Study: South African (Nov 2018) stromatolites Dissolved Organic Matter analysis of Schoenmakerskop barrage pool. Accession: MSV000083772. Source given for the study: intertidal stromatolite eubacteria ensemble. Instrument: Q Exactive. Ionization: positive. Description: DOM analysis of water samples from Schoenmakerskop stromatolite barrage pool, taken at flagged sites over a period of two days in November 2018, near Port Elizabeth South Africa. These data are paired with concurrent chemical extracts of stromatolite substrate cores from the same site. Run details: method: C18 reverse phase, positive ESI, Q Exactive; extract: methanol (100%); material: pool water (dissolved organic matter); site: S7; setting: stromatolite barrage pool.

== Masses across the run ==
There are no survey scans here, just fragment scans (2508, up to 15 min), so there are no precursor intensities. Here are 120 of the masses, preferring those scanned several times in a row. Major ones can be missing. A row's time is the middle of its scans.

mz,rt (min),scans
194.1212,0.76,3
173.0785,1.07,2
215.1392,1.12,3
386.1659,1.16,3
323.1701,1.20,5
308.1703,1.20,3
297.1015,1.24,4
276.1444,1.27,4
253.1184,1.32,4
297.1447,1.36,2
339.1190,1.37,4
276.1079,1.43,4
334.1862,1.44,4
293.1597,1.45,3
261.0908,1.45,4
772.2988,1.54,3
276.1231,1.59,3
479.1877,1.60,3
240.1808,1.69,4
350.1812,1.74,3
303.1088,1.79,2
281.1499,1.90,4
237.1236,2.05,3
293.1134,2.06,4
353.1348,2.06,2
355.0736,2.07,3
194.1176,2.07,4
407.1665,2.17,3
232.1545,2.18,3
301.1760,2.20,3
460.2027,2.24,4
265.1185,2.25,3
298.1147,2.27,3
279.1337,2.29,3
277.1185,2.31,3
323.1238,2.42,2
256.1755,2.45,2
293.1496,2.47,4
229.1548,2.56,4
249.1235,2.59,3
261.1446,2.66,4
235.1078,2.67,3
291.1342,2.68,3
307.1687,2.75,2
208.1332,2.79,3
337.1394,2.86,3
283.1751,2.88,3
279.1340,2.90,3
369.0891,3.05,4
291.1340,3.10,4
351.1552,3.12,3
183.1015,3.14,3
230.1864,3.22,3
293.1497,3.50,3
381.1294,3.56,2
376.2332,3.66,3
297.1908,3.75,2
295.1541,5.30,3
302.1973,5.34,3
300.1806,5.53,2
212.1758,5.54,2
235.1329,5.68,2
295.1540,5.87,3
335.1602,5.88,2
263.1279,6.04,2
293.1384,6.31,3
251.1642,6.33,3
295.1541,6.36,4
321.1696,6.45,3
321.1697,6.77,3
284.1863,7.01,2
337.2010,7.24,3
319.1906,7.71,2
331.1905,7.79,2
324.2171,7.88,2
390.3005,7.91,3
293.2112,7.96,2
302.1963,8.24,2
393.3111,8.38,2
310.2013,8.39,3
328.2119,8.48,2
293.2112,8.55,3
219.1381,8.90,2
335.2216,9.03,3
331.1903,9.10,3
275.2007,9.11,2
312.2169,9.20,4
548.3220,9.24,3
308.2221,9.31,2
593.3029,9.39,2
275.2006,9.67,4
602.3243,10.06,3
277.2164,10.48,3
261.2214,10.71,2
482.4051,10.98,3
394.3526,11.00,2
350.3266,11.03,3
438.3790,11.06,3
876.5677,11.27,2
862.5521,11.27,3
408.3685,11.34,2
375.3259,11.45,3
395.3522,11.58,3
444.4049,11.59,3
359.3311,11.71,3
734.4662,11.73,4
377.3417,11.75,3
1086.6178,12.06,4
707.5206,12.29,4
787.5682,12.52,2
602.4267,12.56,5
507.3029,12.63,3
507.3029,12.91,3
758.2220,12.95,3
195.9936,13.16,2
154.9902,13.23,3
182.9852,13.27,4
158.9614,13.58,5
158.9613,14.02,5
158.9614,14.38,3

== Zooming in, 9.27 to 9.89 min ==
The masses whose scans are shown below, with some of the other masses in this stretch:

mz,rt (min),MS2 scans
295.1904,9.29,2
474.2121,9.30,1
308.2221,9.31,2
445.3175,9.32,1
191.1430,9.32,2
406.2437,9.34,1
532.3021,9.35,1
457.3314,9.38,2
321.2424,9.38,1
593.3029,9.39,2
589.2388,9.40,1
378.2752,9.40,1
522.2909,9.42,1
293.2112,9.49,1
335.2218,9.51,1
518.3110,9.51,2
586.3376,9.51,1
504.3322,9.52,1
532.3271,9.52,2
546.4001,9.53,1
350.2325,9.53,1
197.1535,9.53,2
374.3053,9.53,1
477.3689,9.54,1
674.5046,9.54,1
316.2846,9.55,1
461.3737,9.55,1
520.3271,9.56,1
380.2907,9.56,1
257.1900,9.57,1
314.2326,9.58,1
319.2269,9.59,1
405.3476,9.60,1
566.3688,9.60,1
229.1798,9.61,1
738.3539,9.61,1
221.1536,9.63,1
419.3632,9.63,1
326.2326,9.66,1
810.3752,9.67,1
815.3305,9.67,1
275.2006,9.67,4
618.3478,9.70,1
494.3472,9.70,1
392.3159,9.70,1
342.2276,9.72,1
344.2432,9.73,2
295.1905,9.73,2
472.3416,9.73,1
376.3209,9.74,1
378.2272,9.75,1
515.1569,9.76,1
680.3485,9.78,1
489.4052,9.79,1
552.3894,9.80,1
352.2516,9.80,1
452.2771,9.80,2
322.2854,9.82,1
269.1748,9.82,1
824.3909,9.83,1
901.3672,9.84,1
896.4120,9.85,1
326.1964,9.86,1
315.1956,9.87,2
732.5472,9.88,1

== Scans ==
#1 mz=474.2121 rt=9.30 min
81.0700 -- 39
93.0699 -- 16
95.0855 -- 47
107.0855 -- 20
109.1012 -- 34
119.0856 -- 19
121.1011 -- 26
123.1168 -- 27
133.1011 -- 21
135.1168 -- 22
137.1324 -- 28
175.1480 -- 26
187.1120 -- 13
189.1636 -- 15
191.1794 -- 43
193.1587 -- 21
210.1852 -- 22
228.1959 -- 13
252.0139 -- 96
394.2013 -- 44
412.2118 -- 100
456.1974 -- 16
C25H32NO8+; most likely C25H31NO8 as [M+H]+. No structure assigned. Estimated probability 0.85. Likely class: Naphthopyrans.
Peaks:
  81.0700 C6H9+
  93.0699 C7H9+
  95.0855 C7H11+
  107.0855 C8H11+
  109.1012 C8H13+
  119.0856 C9H11+
  123.1168 C9H15+
  135.1168 C10H15+
  137.1324 C10H17+
  175.1480 C13H19+
  187.1120 C13H15O+
  189.1636 C14H21+
  191.1794 C14H23+
  193.1587 C13H21O+
  210.1852 C13H24NO+
  228.1959 C13H26NO2+
  252.0139 C10H6NO7+
  394.2013 C24H28NO4+ (loss of CH4O4)
  412.2118 C24H30NO5+ (loss of CH2O3)

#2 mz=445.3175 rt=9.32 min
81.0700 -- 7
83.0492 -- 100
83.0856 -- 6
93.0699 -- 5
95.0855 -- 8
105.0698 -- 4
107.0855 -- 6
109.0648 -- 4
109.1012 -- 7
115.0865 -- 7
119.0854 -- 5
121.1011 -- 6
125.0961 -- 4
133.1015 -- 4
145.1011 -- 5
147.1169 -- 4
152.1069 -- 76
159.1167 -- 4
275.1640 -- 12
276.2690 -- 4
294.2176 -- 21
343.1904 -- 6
Tentative composition C25H41N4O3+. Estimated probability 0.66.
Peaks:
  81.0700 C6H9+
  83.0492 C5H7O+
  83.0856 C6H11+
  93.0699 C7H9+
  95.0855 C7H11+
  105.0698 C8H9+
  107.0855 C8H11+
  109.1012 C8H13+
  115.0865 C5H11N2O+
  119.0854 C9H11+
  147.1169 C11H15+
  152.1069 C9H14NO+
  275.1640 C17H23O3+
  294.2176 C16H28N3O2+

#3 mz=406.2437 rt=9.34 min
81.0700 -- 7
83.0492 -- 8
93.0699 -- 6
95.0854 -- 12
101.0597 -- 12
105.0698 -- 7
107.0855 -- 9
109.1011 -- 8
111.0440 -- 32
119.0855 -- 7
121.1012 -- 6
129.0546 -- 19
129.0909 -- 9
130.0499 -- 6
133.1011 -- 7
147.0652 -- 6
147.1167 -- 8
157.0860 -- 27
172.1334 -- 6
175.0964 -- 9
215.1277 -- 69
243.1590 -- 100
Tentative composition C19H36NO8+. Estimated probability 0.89.
Peaks:
  81.0700 C6H9+
  83.0492 C5H7O+
  93.0699 C7H9+
  95.0854 C7H11+
  101.0597 C5H9O2+
  105.0698 C8H9+
  107.0855 C8H11+
  109.1011 C8H13+
  111.0440 C6H7O2+
  119.0855 C9H11+
  129.0546 C6H9O3+
  129.0909 C7H13O2+
  147.0652 C6H11O4+
  147.1167 C11H15+
  157.0860 C8H13O3+
  172.1334 C9H18NO2+
  175.0964 C8H15O4+
  215.1277 C11H19O4+
  243.1590 C13H23O4+

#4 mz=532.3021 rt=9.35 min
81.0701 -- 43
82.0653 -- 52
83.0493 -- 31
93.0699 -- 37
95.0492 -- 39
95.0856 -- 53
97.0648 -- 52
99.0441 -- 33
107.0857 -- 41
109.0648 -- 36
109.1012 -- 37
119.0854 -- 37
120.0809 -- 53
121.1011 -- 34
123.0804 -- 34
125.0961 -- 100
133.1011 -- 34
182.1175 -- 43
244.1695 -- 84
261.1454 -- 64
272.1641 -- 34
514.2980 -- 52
Fragments with one fitting formula: 125.0961 C8H13O+, 120.0809 C8H10N+, 119.0854 C9H11+, 109.1012 C8H13+, 109.0648 C7H9O+, 107.0857 C8H11+, 99.0441 C5H7O2+, 97.0648 C6H9O+, 95.0856 C7H11+, 95.0492 C6H7O+, 93.0699 C7H9+, 83.0493 C5H7O+, 82.0653 C5H8N+, 81.0701 C6H9+. Often a marker: 120.0809 (phenylalanine immonium); isomers are possible.

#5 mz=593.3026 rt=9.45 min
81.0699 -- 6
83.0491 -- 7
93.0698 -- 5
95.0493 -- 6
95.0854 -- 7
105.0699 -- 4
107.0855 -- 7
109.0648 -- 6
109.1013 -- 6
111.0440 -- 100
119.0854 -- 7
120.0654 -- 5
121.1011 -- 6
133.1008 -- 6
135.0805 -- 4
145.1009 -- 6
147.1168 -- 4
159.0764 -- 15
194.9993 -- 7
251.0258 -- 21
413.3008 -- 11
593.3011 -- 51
Fragments with one fitting formula: 159.0764 C6H11N2O3+, 120.0654 C4H10NO3+, 119.0854 C9H11+, 111.0440 C6H7O2+, 109.1013 C8H13+, 109.0648 C7H9O+, 107.0855 C8H11+, 95.0854 C7H11+, 95.0493 C6H7O+, 93.0698 C7H9+, 83.0491 C5H7O+, 81.0699 C6H9+. Ranked ion formulas (unconfirmed): C25H45N4O12+, score 0.26.

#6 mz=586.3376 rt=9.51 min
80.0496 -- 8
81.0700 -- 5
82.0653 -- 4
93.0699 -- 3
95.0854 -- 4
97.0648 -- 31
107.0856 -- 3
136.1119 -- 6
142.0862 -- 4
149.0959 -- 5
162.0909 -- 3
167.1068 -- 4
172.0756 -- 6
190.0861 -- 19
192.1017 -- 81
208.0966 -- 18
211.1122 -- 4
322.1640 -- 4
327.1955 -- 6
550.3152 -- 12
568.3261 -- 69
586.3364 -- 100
Tentative composition C33H48NO8+. Estimated probability 0.88.
Peaks:
  80.0496 C5H6N+
  81.0700 C6H9+
  82.0653 C5H8N+
  93.0699 C7H9+
  95.0854 C7H11+
  97.0648 C6H9O+
  107.0856 C8H11+
  136.1119 C9H14N+
  142.0862 C7H12NO2+
  149.0959 C10H13O+
  162.0909 C10H12NO+
  167.1068 C10H15O2+
  172.0756 C11H10NO+
  190.0861 C11H12NO2+
  192.1017 C11H14NO2+
  208.0966 C11H14NO3+
  211.1122 C15H15O+
  322.1640 C17H24NO5+
  327.1955 C21H27O3+
  550.3152 C33H44NO6+ (loss of 2 H2O)
  568.3261 C33H46NO7+ (loss of H2O)
  586.3364 C33H48NO8+ precursor

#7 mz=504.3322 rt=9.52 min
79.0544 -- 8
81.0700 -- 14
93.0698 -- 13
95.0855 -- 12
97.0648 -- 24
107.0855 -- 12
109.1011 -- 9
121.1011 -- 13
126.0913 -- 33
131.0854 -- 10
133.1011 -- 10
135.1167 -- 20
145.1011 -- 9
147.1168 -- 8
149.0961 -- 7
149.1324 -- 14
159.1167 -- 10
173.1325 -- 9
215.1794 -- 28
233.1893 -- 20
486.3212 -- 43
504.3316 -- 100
Ion formula C29H46NO6+; adduct and structure open. Estimated probability 0.98.
Peaks:
  79.0544 C6H7+
  81.0700 C6H9+
  93.0698 C7H9+
  95.0855 C7H11+
  97.0648 C6H9O+
  107.0855 C8H11+
  109.1011 C8H13+
  126.0913 C7H12NO+
  131.0854 C10H11+
  135.1167 C10H15+
  147.1168 C11H15+
  149.0961 C10H13O+
  149.1324 C11H17+
  159.1167 C12H15+
  173.1325 C13H17+
  215.1794 C16H23+
  233.1893 C16H25O+
  486.3212 C29H44NO5+ (loss of H2O)
  504.3316 C29H46NO6+ precursor

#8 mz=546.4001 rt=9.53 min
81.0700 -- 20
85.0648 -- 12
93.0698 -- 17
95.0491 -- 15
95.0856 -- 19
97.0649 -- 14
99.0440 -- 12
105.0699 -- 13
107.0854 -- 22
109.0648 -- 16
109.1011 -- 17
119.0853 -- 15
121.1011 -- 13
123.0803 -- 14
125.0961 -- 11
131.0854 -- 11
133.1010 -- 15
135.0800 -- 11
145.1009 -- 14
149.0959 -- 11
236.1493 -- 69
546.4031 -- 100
Ranked ion formulas (unconfirmed): C29H56NO8+, score 0.86. Under C29H56NO8+: fragments: 236.1493 C10H22NO5+, 149.0959 C10H13O+, 131.0854 C10H11+, 125.0961 C8H13O+, 119.0853 C9H11+, 109.1011 C8H13+, 109.0648 C7H9O+, 107.0854 C8H11+, 105.0699 C8H9+, 99.0440 C5H7O2+, 97.0649 C6H9O+, 95.0856 C7H11+, 95.0491 C6H7O+, 93.0698 C7H9+, 85.0648 C5H9O+, 81.0700 C6H9+.

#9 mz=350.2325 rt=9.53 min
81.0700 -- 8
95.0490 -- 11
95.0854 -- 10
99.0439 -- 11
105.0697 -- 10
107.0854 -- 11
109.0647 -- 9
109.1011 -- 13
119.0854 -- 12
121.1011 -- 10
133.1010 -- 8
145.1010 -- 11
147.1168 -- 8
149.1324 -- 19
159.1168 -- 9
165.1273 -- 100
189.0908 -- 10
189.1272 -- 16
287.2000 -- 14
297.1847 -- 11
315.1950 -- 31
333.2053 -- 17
C20H32NO4+; most likely C20H28O4 as [M+NH4]+. No structure assigned. Estimated probability 0.97.
Peaks:
  81.0700 C6H9+
  95.0490 C6H7O+
  95.0854 C7H11+
  99.0439 C5H7O2+
  105.0697 C8H9+
  107.0854 C8H11+
  109.0647 C7H9O+
  109.1011 C8H13+
  119.0854 C9H11+
  147.1168 C11H15+
  149.1324 C11H17+
  159.1168 C12H15+
  165.1273 C11H17O+
  189.0908 C12H13O2+
  189.1272 C13H17O+
  287.2000 C19H27O2+ (loss of CH5NO2)
  297.1847 C20H25O2+ (loss of 2 H2O + NH3)
  315.1950 C20H27O3+ (loss of H2O + NH3)
  333.2053 C20H29O4+ (loss of NH3)

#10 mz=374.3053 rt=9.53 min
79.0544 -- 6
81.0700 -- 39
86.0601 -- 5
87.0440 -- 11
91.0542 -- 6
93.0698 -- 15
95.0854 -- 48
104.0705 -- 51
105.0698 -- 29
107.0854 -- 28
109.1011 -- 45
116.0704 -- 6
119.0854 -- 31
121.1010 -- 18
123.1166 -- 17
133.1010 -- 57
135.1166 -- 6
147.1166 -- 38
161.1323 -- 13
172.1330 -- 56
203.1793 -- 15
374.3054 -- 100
Tentative composition C24H40NO2+. Estimated probability 0.76.
Peaks:
  79.0544 C6H7+
  81.0700 C6H9+
  86.0601 C4H8NO+
  87.0440 C4H7O2+
  91.0542 C7H7+
  93.0698 C7H9+
  95.0854 C7H11+
  104.0705 C4H10NO2+
  105.0698 C8H9+
  107.0854 C8H11+
  109.1011 C8H13+
  116.0704 C5H10NO2+
  119.0854 C9H11+
  123.1166 C9H15+
  135.1166 C10H15+
  147.1166 C11H15+
  161.1323 C12H17+
  172.1330 C9H18NO2+
  203.1793 C15H23+
  374.3054 C24H40NO2+ precursor

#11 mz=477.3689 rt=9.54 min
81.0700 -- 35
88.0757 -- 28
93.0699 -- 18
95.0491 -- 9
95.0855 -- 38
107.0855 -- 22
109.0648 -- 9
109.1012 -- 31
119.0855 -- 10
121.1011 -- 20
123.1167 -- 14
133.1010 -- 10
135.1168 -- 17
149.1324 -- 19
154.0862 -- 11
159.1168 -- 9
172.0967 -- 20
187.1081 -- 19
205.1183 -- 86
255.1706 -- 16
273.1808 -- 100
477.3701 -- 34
Tentative composition C28H49N2O4+. Estimated probability 0.72.
Peaks:
  81.0700 C6H9+
  88.0757 C4H10NO+
  93.0699 C7H9+
  95.0491 C6H7O+
  95.0855 C7H11+
  107.0855 C8H11+
  109.0648 C7H9O+
  109.1012 C8H13+
  119.0855 C9H11+
  123.1167 C9H15+
  135.1168 C10H15+
  149.1324 C11H17+
  154.0862 C8H12NO2+
  159.1168 C12H15+
  172.0967 C8H14NO3+
  187.1081 C8H15N2O3+
  205.1183 C8H17N2O4+
  255.1706 C13H23N2O3+
  273.1808 C13H25N2O4+
  477.3701 C28H49N2O4+ precursor

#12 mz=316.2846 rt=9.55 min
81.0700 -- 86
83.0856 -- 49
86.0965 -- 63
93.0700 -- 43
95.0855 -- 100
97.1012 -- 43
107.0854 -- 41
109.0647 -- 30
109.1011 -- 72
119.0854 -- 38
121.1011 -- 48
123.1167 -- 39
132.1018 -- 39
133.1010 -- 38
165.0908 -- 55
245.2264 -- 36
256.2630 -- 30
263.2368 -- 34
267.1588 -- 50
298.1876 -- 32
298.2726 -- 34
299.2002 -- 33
Ion formula C18H38NO3+; adduct and structure open. Estimated probability 0.98.
Peaks:
  81.0700 C6H9+
  83.0856 C6H11+
  93.0700 C7H9+
  95.0855 C7H11+
  97.1012 C7H13+
  107.0854 C8H11+
  109.0647 C7H9O+
  109.1011 C8H13+
  119.0854 C9H11+
  123.1167 C9H15+
  245.2264 C18H29+
  256.2630 C16H34NO+ (loss of C2H4O2)
  263.2368 C18H31O+ (loss of 2 H2O + NH3)

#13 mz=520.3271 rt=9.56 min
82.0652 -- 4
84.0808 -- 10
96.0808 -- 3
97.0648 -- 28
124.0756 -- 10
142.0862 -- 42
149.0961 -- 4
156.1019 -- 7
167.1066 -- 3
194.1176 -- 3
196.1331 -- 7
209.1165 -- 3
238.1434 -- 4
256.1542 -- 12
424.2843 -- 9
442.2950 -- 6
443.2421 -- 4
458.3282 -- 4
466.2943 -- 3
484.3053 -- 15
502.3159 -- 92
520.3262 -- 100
Ion formula C29H46NO7+; adduct and structure open. Estimated probability 0.93.
Peaks:
  82.0652 C5H8N+
  84.0808 C5H10N+
  97.0648 C6H9O+
  124.0756 C7H10NO+
  142.0862 C7H12NO2+
  149.0961 C10H13O+
  156.1019 C8H14NO2+
  196.1331 C11H18NO2+
  256.1542 C13H22NO4+
  424.2843 C27H38NO3+
  442.2950 C27H40NO4+ (loss of C2H6O3)
  443.2421 C26H35O6+
  484.3053 C29H42NO5+ (loss of 2 H2O)
  502.3159 C29H44NO6+ (loss of H2O)
  520.3262 C29H46NO7+ precursor

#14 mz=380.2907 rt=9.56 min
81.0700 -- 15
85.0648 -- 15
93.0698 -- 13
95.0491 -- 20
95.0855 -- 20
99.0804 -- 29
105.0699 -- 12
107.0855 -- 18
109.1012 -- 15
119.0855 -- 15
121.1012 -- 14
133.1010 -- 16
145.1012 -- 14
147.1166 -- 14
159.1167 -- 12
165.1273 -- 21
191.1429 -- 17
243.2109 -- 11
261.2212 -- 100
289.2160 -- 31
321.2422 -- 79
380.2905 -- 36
Ranked ion formulas (unconfirmed): C21H38N3O3+, score 0.83. The first would be C21H37N3O3 as [M+H]+. Under C21H38N3O3+: peaks explained: 321.2422 C20H33O3+, 289.2160 C19H29O2+, 261.2212 C18H29O+, 243.2109 C18H27+, 191.1429 C13H19O+, 165.1273 C11H17O+, 159.1167 C12H15+, 147.1166 C11H15+, 119.0855 C9H11+, 109.1012 C8H13+, 107.0855 C8H11+, 105.0699 C8H9+, 99.0804 C6H11O+, 95.0855 C7H11+, 95.0491 C6H7O+, 93.0698 C7H9+, 85.0648 C5H9O+, 81.0700 C6H9+.

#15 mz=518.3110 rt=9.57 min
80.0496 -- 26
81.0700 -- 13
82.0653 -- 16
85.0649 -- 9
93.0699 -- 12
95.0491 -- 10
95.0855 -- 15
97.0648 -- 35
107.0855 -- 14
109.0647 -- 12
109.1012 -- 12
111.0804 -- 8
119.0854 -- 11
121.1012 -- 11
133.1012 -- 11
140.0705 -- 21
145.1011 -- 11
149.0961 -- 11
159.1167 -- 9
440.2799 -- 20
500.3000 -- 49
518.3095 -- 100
Ion formula C29H44NO7+; adduct and structure open. Estimated probability 0.97.
Peaks:
  80.0496 C5H6N+
  81.0700 C6H9+
  82.0653 C5H8N+
  85.0649 C5H9O+
  93.0699 C7H9+
  95.0491 C6H7O+
  95.0855 C7H11+
  97.0648 C6H9O+
  107.0855 C8H11+
  109.0647 C7H9O+
  109.1012 C8H13+
  111.0804 C7H11O+
  119.0854 C9H11+
  140.0705 C7H10NO2+
  149.0961 C10H13O+
  159.1167 C12H15+
  440.2799 C27H38NO4+ (loss of C2H6O3)
  500.3000 C29H42NO6+ (loss of H2O)
  518.3095 C29H44NO7+ precursor

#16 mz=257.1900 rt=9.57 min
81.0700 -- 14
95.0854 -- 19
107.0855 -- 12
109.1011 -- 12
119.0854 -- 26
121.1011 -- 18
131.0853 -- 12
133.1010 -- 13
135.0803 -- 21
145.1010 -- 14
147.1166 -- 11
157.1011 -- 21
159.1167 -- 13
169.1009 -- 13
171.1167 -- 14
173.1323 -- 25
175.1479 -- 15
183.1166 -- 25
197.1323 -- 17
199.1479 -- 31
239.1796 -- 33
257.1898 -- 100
Ion formula C18H25O+; adduct and structure open. Estimated probability 1.00. Likely class: Prenol lipids.
Peaks:
  81.0700 C6H9+
  95.0854 C7H11+
  107.0855 C8H11+
  109.1011 C8H13+
  119.0854 C9H11+
  131.0853 C10H11+
  147.1166 C11H15+
  157.1011 C12H13+
  159.1167 C12H15+ (loss of C6H10O)
  169.1009 C13H13+ (loss of C5H12O)
  171.1167 C13H15+ (loss of C5H10O)
  173.1323 C13H17+ (loss of C5H8O)
  175.1479 C13H19+ (loss of C5H6O)
  183.1166 C14H15+ (loss of C4H10O)
  197.1323 C15H17+ (loss of C3H8O)
  199.1479 C15H19+ (loss of C3H6O)
  239.1796 C18H23+ (loss of H2O)
  257.1898 C18H25O+ precursor

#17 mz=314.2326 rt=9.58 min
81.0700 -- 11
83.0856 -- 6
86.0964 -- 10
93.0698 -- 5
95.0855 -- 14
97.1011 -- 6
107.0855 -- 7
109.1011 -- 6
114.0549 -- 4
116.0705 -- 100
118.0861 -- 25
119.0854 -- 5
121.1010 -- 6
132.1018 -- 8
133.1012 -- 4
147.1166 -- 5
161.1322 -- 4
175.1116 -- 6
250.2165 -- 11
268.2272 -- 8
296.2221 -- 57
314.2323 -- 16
Ion formula C17H32NO4+; adduct and structure open. Estimated probability 1.00. Likely class: Carboxylic acids and derivatives.
Peaks:
  81.0700 C6H9+
  83.0856 C6H11+
  86.0964 C5H12N+
  93.0698 C7H9+
  95.0855 C7H11+
  97.1011 C7H13+
  107.0855 C8H11+
  109.1011 C8H13+
  114.0549 C5H8NO2+
  116.0705 C5H10NO2+
  118.0861 C5H12NO2+
  119.0854 C9H11+
  132.1018 C6H14NO2+
  147.1166 C11H15+
  161.1322 C12H17+
  250.2165 C16H28NO+ (loss of CH2O2 + H2O)
  268.2272 C16H30NO2+ (loss of CH2O2)
  296.2221 C17H30NO3+ (loss of H2O)
  314.2323 C17H32NO4+ precursor

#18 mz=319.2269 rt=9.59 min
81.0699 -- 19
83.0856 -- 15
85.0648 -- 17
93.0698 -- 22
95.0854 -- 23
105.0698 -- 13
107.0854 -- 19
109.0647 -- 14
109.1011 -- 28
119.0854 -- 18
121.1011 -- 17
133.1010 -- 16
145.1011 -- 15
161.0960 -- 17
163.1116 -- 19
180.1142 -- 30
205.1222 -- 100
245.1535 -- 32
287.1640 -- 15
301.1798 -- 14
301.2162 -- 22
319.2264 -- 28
Ion formula C20H31O3+; adduct and structure open. Estimated probability 1.00.
Peaks:
  81.0699 C6H9+
  83.0856 C6H11+
  85.0648 C5H9O+
  93.0698 C7H9+
  95.0854 C7H11+
  105.0698 C8H9+
  107.0854 C8H11+
  109.0647 C7H9O+
  109.1011 C8H13+
  119.0854 C9H11+
  161.0960 C11H13O+
  163.1116 C11H15O+
  180.1142 C11H16O2+•
  205.1222 C13H17O2+
  245.1535 C16H21O2+ (loss of C4H10O)
  301.2162 C20H29O2+ (loss of H2O)
  319.2264 C20H31O3+ precursor

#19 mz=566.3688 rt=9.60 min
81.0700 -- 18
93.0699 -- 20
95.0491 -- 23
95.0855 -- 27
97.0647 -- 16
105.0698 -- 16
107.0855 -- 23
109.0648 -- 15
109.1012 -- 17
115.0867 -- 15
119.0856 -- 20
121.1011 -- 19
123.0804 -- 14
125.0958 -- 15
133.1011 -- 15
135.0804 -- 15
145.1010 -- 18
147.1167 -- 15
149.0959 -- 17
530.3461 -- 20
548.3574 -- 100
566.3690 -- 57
Ion formula C31H52NO8+; adduct and structure open. Estimated probability 0.99.
Peaks:
  81.0700 C6H9+
  93.0699 C7H9+
  95.0491 C6H7O+
  95.0855 C7H11+
  97.0647 C6H9O+
  105.0698 C8H9+
  107.0855 C8H11+
  109.0648 C7H9O+
  109.1012 C8H13+
  119.0856 C9H11+
  125.0958 C8H13O+
  147.1167 C11H15+
  149.0959 C10H13O+
  530.3461 C31H48NO6+ (loss of 2 H2O)
  548.3574 C31H50NO7+ (loss of H2O)
  566.3690 C31H52NO8+ precursor

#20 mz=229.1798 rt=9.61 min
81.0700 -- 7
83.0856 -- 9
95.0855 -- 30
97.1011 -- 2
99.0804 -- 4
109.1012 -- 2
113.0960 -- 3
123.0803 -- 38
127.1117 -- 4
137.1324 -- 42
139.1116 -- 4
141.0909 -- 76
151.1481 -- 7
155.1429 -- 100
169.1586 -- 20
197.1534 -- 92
C13H25O3+; most likely C13H24O3 as [M+H]+. No structure assigned. Estimated probability 0.99.
Peaks:
  81.0700 C6H9+
  83.0856 C6H11+
  95.0855 C7H11+
  99.0804 C6H11O+
  127.1117 C8H15O+
  137.1324 C10H17+ (loss of C3H8O3)
  139.1116 C9H15O+ (loss of C4H10O2)
  141.0909 C8H13O2+ (loss of C5H12O)
  151.1481 C11H19+ (loss of C2H6O3)
  155.1429 C10H19O+ (loss of C3H6O2)
  169.1586 C11H21O+ (loss of C2H4O2)
  197.1534 C12H21O2+ (loss of CH4O)

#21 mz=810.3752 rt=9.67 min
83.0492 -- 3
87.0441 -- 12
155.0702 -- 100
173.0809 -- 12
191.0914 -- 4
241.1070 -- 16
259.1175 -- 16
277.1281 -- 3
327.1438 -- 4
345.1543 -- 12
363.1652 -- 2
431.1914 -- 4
Likely CC(O)CC(=O)OC(C)CC(=O)OC(C)CC(=O)OC(C)CC(=O)OC(C)CC(=O)OC(C)CC(=O)OC(C)CC(=O)OC(C)CC(=O)OC(C)CC(=O)O (C36H56O19, [M+NH4]+). Estimated probability 0.75. Likely class: Carboxylic acids and derivatives.
Peaks:
  87.0441 C4H7O2+
  155.0702 C8H11O3+
  173.0809 C8H13O4+
  241.1070 C12H17O5+
  259.1175 C12H19O6+
  345.1543 C16H25O8+
  431.1914 C20H31O10+
Chance of each structure for C36H56O19 [M+NH4]+:
  CC(O)CC(=O)OC(C)CC(=O)OC(C)CC(=O)OC(C)CC(=O)OC(C)CC(=O)OC(C)CC(=O)OC(C)CC(=O)OC(C)CC(=O)OC(C)CC(=O)O: 75%
  something else: 25%

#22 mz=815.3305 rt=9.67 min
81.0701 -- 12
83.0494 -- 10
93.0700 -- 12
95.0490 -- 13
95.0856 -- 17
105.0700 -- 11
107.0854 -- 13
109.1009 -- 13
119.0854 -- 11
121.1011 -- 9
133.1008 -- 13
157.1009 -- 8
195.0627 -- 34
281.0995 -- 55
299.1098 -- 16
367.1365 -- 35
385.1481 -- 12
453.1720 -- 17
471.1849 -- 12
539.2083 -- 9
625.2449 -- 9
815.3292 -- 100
Comes out with scan 21, and the two masses fit one molecule, C36H56O19, as [M+NH4]+ there and [M+Na]+ here. Likely CC(O)CC(=O)OC(C)CC(=O)OC(C)CC(=O)OC(C)CC(=O)OC(C)CC(=O)OC(C)CC(=O)OC(C)CC(=O)OC(C)CC(=O)OC(C)CC(=O)O (C36H56O19, [M+Na]+). Estimated probability 0.74. Likely class: Carboxylic acids and derivatives. This scan alone may not settle the call.
Peaks:
  81.0701 C6H9+
  83.0494 C5H7O+
  93.0700 C7H9+
  95.0490 C6H7O+
  95.0856 C7H11+
  105.0700 C8H9+
  107.0854 C8H11+
  109.1009 C8H13+
  119.0854 C9H11+
  157.1009 C12H13+
  195.0627 C8H12NaO4+
  281.0995 C12H18NaO6+
  299.1098 C12H20NaO7+
  367.1365 C16H24NaO8+
  385.1481 C18H25O9+
  453.1720 C20H30NaO10+
  539.2083 C24H36NaO12+
  625.2449 C28H42NaO14+
  815.3292 C36H56NaO19+ precursor
Chance of each structure for C36H56O19 [M+Na]+:
  CC(O)CC(=O)OC(C)CC(=O)OC(C)CC(=O)OC(C)CC(=O)OC(C)CC(=O)OC(C)CC(=O)OC(C)CC(=O)OC(C)CC(=O)OC(C)CC(=O)O: 74%
  something else: 26%

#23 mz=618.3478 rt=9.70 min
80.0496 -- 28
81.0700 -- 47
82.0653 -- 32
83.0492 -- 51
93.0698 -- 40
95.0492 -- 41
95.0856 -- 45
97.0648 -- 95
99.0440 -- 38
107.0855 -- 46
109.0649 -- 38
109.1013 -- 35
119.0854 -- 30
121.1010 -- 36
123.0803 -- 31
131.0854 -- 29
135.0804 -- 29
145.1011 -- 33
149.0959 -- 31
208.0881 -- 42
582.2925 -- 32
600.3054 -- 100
Fragments with one fitting formula: 149.0959 C10H13O+, 131.0854 C10H11+, 119.0854 C9H11+, 109.1013 C8H13+, 109.0649 C7H9O+, 107.0855 C8H11+, 99.0440 C5H7O2+, 97.0648 C6H9O+, 95.0856 C7H11+, 95.0492 C6H7O+, 93.0698 C7H9+, 83.0492 C5H7O+, 82.0653 C5H8N+, 81.0700 C6H9+, 80.0496 C5H6N+.

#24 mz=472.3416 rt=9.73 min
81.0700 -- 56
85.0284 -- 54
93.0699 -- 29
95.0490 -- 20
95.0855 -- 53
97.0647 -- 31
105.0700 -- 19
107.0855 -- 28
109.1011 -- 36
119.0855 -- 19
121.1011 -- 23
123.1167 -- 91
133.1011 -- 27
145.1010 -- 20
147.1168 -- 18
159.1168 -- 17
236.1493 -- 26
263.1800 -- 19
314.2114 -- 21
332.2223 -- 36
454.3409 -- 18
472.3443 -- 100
Tentative composition C29H46NO4+. Estimated probability 0.57.
Peaks:
  81.0700 C6H9+
  85.0284 C4H5O2+
  93.0699 C7H9+
  95.0490 C6H7O+
  95.0855 C7H11+
  97.0647 C6H9O+
  105.0700 C8H9+
  107.0855 C8H11+
  109.1011 C8H13+
  119.0855 C9H11+
  123.1167 C9H15+
  147.1168 C11H15+
  159.1168 C12H15+
  314.2114 C20H28NO2+
  332.2223 C20H30NO3+
  472.3443 C29H46NO4+ precursor

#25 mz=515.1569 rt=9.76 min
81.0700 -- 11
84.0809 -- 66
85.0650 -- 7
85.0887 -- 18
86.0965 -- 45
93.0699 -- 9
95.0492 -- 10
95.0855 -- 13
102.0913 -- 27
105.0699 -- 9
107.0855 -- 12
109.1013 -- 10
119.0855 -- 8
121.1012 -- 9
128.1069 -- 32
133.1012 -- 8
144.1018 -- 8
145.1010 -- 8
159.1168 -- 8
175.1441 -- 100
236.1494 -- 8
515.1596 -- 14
Fragments with one fitting formula: 159.1168 C12H15+, 144.1018 C7H14NO2+, 128.1069 C7H14NO+, 119.0855 C9H11+, 109.1013 C8H13+, 107.0855 C8H11+, 105.0699 C8H9+, 102.0913 C5H12NO+, 95.0855 C7H11+, 95.0492 C6H7O+, 93.0699 C7H9+, 86.0965 C5H12N+, 85.0650 C5H9O+, 84.0809 C5H10N+, 81.0700 C6H9+. Often a marker: 86.0965 (leucine or isoleucine immonium), 84.0809 (lysine or pipecolate immonium); isomers are possible.

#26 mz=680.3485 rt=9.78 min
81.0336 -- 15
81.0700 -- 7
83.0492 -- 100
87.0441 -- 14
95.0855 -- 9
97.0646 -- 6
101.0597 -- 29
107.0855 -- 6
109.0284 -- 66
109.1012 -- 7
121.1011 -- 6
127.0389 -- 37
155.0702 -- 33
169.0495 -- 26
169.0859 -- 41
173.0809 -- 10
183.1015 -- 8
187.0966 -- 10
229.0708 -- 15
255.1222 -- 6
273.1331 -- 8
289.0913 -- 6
C31H54NO15+; most likely C31H50O15 as [M+NH4]+. No structure assigned. Estimated probability 0.85.
Peaks:
  81.0336 C5H5O+
  81.0700 C6H9+
  83.0492 C5H7O+
  87.0441 C4H7O2+
  95.0855 C7H11+
  97.0646 C6H9O+
  101.0597 C5H9O2+
  107.0855 C8H11+
  109.0284 C6H5O2+
  109.1012 C8H13+
  127.0389 C6H7O3+
  155.0702 C8H11O3+
  169.0495 C8H9O4+
  169.0859 C9H13O3+
  173.0809 C8H13O4+
  183.1015 C10H15O3+
  187.0966 C9H15O4+
  229.0708 C10H13O6+
  255.1222 C13H19O5+
  273.1331 C13H21O6+
  289.0913 C12H17O8+

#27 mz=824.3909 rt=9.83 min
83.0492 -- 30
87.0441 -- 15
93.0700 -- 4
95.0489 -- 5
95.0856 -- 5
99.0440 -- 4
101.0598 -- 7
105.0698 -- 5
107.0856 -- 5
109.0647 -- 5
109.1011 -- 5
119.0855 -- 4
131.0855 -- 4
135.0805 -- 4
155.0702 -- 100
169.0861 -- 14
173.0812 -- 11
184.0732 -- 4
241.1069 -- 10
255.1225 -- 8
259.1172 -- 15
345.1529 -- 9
C37H62NO19+; most likely C37H58O19 as [M+NH4]+. No structure assigned. Estimated probability 0.78.
Peaks:
  83.0492 C5H7O+
  87.0441 C4H7O2+
  93.0700 C7H9+
  95.0489 C6H7O+
  95.0856 C7H11+
  101.0598 C5H9O2+
  105.0698 C8H9+
  107.0856 C8H11+
  109.0647 C7H9O+
  109.1011 C8H13+
  119.0855 C9H11+
  131.0855 C10H11+
  155.0702 C8H11O3+
  169.0861 C9H13O3+
  173.0812 C8H13O4+
  241.1069 C12H17O5+
  255.1225 C13H19O5+
  259.1172 C12H19O6+
Chance of each structure for C37H58O19 [M+NH4]+:
  COC(=O)CC(C)OC(=O)CC(C)OC(=O)CC(C)OC(=O)CC(C)OC(=O)CC(C)OC(=O)CC(C)OC(=O)CC(C)OC(=O)CC(C)OC(=O)CC(C)O (in silico): 11%
  something else: 89%

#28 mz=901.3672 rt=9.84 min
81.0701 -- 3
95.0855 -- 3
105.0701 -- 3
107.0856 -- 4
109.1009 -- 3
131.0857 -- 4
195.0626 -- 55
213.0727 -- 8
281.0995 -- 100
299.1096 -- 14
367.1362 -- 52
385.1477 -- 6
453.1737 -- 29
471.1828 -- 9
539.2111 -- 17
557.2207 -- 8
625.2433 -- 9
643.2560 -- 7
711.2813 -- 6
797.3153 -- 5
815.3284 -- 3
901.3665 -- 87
Likely CC(O)CC(=O)OC(C)CC(=O)OC(C)CC(=O)OC(C)CC(=O)OC(C)CC(=O)OC(C)CC(=O)OC(C)CC(=O)OC(C)CC(=O)OC(C)CC(=O)OC(C)CC(=O)O (C40H62O21, [M+Na]+). Estimated probability 0.76. Likely class: Carboxylic acids and derivatives.
Peaks:
  195.0626 C8H12NaO4+
  213.0727 C8H14NaO5+
  281.0995 C12H18NaO6+
  299.1096 C12H20NaO7+
  367.1362 C16H24NaO8+
  385.1477 C16H26NaO9+
  453.1737 C20H30NaO10+
  471.1828 C20H32NaO11+
  557.2207 C24H38NaO13+
  643.2560 C28H44NaO15+
  711.2813 C32H48NaO16+
  901.3665 C40H62NaO21+ precursor
Chance of each structure for C40H62O21 [M+Na]+:
  CC(O)CC(=O)OC(C)CC(=O)OC(C)CC(=O)OC(C)CC(=O)OC(C)CC(=O)OC(C)CC(=O)OC(C)CC(=O)OC(C)CC(=O)OC(C)CC(=O)OC(C)CC(=O)O: 76%
  something else: 24%

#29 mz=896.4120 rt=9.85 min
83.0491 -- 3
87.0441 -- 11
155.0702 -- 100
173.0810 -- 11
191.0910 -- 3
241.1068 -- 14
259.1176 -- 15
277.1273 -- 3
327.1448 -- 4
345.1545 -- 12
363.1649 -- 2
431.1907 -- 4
Elutes with scan 28, and together they fit one molecule, C40H62O21, as [M+Na]+ there and [M+NH4]+ here. Likely CC(O)CC(=O)OC(C)CC(=O)OC(C)CC(=O)OC(C)CC(=O)OC(C)CC(=O)OC(C)CC(=O)OC(C)CC(=O)OC(C)CC(=O)OC(C)CC(=O)OC(C)CC(=O)O (C40H62O21, [M+NH4]+). Estimated probability 0.71. Likely class: Carboxylic acids and derivatives.
Peaks:
  87.0441 C4H7O2+
  155.0702 C8H11O3+
  173.0810 C8H13O4+
  241.1068 C12H17O5+
  259.1176 C12H19O6+
  345.1545 C16H25O8+
Chance of each structure for C40H62O21 [M+NH4]+:
  CC(O)CC(=O)OC(C)CC(=O)OC(C)CC(=O)OC(C)CC(=O)OC(C)CC(=O)OC(C)CC(=O)OC(C)CC(=O)OC(C)CC(=O)OC(C)CC(=O)OC(C)CC(=O)O: 71%
  something else: 29%

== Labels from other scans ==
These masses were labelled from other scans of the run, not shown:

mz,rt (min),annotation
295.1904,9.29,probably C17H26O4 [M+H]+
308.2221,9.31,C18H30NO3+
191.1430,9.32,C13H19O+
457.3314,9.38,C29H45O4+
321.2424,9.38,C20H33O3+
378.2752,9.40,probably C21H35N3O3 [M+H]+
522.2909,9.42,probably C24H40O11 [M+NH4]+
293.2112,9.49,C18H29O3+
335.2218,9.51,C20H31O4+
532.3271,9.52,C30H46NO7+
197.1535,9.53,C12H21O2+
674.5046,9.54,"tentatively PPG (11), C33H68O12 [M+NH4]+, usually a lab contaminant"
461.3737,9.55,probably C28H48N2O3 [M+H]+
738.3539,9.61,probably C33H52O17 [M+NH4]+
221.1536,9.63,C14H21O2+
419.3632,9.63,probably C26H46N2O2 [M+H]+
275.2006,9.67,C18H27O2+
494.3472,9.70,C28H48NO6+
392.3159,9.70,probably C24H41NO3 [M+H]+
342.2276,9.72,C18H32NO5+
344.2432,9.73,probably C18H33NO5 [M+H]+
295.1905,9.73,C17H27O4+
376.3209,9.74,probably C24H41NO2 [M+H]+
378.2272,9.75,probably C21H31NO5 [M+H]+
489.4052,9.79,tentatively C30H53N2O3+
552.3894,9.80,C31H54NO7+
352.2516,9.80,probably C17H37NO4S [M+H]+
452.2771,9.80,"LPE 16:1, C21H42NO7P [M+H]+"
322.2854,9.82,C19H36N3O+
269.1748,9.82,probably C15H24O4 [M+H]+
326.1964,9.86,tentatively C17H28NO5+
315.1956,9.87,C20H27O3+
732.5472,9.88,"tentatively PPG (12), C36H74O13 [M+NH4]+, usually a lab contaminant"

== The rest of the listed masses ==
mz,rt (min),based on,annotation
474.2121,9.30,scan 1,probably C25H31NO8 [M+H]+
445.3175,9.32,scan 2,tentatively C25H41N4O3+
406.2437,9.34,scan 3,tentatively C19H36NO8+
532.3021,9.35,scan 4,unassigned
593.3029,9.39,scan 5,unassigned
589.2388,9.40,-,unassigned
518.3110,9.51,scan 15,C29H44NO7+
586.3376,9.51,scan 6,tentatively C33H48NO8+
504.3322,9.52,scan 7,C29H46NO6+
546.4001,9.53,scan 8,unassigned
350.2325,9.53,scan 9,probably C20H28O4 [M+NH4]+
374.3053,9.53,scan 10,tentatively C24H40NO2+
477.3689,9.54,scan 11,tentatively C28H49N2O4+
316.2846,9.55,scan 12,C18H38NO3+
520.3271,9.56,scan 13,C29H46NO7+
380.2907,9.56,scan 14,unassigned
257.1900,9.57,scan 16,C18H25O+
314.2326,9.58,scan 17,C17H32NO4+
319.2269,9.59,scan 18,C20H31O3+
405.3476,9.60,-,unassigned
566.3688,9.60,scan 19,C31H52NO8+
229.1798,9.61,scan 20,probably C13H24O3 [M+H]+
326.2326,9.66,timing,probably [M+H-H2O]+ of the molecule that gives 344.2432 (C18H33NO5)
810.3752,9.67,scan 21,"likely CC(O)CC(=O)OC(C)CC(=O)OC(C)CC(=O)OC(C)CC(=O)OC(C)CC(=O)OC(C)CC(=O)OC(C)CC(=O)OC(C)CC(=O)OC(C)CC(=O)O, C36H56O19 [M+NH4]+, usually a lab contaminant"
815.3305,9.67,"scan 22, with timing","probably [M+Na]+ of the molecule that gives 810.3752 (C36H56O19), usually a lab contaminant"
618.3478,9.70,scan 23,unassigned
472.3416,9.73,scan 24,tentatively C29H46NO4+
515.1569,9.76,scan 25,unassigned
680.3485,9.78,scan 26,probably C31H50O15 [M+NH4]+
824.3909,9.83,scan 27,probably C37H58O19 [M+NH4]+
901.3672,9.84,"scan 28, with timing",probably [M+Na]+ of the molecule that gives 896.4120 (C40H62O21)
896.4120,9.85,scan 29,"likely CC(O)CC(=O)OC(C)CC(=O)OC(C)CC(=O)OC(C)CC(=O)OC(C)CC(=O)OC(C)CC(=O)OC(C)CC(=O)OC(C)CC(=O)OC(C)CC(=O)OC(C)CC(=O)O, C40H62O21 [M+NH4]+"

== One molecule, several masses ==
- At 9.67 min, 2 masses probably come from one molecule, likely CC(O)CC(=O)OC(C)CC(=O)OC(C)CC(=O)OC(C)CC(=O)OC(C)CC(=O)OC(C)CC(=O)OC(C)CC(=O)OC(C)CC(=O)OC(C)CC(=O)O (C36H56O19), usually a lab contaminant: 810.3752 [M+NH4]+ and 815.3305 [M+Na]+.
- At 9.73 min, 2 masses probably come from one molecule, C18H33NO5: 344.2432 [M+H]+ and 326.2326 [M+H-H2O]+.
- At 9.85 min, 2 masses probably come from one molecule, likely CC(O)CC(=O)OC(C)CC(=O)OC(C)CC(=O)OC(C)CC(=O)OC(C)CC(=O)OC(C)CC(=O)OC(C)CC(=O)OC(C)CC(=O)OC(C)CC(=O)OC(C)CC(=O)O (C40H62O21): 896.4120 [M+NH4]+ and 901.3672 [M+Na]+.